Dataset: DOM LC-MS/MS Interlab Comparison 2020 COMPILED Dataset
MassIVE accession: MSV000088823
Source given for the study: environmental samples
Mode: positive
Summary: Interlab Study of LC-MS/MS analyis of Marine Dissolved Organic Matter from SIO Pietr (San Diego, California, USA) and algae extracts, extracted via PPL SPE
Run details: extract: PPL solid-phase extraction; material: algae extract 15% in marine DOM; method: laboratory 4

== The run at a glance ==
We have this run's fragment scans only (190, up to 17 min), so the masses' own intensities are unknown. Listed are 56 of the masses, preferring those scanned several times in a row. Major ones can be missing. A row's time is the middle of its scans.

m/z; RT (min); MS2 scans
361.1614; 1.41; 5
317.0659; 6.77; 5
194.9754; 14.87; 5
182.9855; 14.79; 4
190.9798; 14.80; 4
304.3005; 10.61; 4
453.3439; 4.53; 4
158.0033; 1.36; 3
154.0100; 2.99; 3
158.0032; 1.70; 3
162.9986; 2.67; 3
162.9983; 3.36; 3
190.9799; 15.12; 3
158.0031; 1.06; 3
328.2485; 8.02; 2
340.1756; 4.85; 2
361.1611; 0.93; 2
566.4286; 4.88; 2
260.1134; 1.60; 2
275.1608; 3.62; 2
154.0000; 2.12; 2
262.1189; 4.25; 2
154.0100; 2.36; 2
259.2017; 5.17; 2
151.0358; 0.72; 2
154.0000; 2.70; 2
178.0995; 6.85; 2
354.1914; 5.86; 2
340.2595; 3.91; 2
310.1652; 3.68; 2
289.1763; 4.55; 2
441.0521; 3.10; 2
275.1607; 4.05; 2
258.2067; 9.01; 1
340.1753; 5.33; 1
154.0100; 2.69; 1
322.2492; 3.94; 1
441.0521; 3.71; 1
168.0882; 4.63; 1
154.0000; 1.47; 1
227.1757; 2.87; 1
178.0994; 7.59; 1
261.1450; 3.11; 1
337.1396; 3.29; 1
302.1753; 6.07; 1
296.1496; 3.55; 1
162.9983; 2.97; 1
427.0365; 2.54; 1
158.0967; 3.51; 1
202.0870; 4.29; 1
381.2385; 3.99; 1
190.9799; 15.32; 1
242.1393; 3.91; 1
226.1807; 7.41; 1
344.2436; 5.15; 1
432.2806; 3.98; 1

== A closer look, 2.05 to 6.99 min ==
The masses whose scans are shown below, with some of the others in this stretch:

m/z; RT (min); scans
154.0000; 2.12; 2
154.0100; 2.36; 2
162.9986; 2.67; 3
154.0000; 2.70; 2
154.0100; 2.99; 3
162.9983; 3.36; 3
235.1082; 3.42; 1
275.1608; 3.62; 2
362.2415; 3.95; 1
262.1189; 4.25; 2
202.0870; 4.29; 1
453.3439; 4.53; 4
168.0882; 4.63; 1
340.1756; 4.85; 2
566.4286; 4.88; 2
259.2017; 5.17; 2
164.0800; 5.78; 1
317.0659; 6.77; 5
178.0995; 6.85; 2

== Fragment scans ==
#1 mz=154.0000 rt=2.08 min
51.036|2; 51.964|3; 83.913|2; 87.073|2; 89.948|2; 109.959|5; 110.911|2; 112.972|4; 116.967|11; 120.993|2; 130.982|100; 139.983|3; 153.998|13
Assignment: Reads as inorganic or metal-containing ion. (p = 0.80)

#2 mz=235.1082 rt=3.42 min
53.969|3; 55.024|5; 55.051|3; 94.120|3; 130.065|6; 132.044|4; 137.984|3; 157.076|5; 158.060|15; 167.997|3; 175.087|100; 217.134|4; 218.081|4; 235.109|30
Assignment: Ion C12H15N2O3+, likely [M+H]+ of C12H14N2O3; structure open. (p = 0.85).
Peak assignments: 235.109 precursor; 218.081 C12H12NO3+; 175.087 C10H11N2O+; 158.060 C10H8NO+; 157.076 C10H9N2+; 132.044 C8H6NO+; 130.065 C9H8N+

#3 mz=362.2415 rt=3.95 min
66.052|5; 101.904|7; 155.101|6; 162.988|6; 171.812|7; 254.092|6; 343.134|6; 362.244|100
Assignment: Composition C18H33N3NaO3+; not identified further. Another ion of the same compound would help confirm this.

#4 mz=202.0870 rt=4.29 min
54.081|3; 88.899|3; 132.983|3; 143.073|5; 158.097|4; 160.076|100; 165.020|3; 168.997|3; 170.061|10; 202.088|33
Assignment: Losses from the precursor: C2H2O to 160.076. Ranked ion formulas (unconfirmed): C12H12NO2+ 0.66. Top candidate: [M+H]+ of C12H11NO2. Under C12H12NO2+: peaks explained: 160.076 C10H10NO+, 158.097 C11H12N+. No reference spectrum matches.

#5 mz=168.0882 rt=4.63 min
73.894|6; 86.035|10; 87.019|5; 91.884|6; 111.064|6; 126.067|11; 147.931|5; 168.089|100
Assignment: Composition C6H10N5O+; not identified further. A better scan would help confirm this.

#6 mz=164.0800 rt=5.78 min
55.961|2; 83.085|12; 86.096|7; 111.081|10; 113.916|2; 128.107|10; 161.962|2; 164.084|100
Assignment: Low-mass fragments fit 111.081 C7H11O+, 86.096 C5H12N+. Possible markers: 86.096 (leucine or isoleucine immonium). Formula: undetermined. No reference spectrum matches.

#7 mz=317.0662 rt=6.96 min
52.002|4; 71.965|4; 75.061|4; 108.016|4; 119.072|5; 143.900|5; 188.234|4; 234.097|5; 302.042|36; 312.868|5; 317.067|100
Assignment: Tentative composition C16H13O7+. (p = 0.62).
Peak assignments: 317.067 precursor; 302.042 C15H10O7+•

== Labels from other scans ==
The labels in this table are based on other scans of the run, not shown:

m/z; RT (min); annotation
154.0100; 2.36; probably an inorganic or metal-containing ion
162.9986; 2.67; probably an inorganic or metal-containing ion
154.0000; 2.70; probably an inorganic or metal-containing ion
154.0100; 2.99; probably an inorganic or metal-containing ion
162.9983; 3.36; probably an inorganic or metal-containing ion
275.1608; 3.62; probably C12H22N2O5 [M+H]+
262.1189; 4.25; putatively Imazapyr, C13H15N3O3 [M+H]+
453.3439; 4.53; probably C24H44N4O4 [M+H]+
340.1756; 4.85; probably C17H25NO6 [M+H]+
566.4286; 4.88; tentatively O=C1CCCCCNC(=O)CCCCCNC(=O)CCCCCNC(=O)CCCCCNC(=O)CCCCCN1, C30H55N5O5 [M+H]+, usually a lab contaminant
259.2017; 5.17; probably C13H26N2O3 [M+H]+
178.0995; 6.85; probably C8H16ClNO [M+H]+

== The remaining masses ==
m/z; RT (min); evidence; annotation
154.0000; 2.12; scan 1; probably an inorganic or metal-containing ion
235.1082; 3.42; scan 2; probably C12H14N2O3 [M+H]+
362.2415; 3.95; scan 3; probably C18H33N3NaO3+
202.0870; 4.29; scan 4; unlabelled
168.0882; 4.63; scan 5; probably C6H10N5O+
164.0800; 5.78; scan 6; unlabelled
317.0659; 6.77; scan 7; tentatively C16H13O7+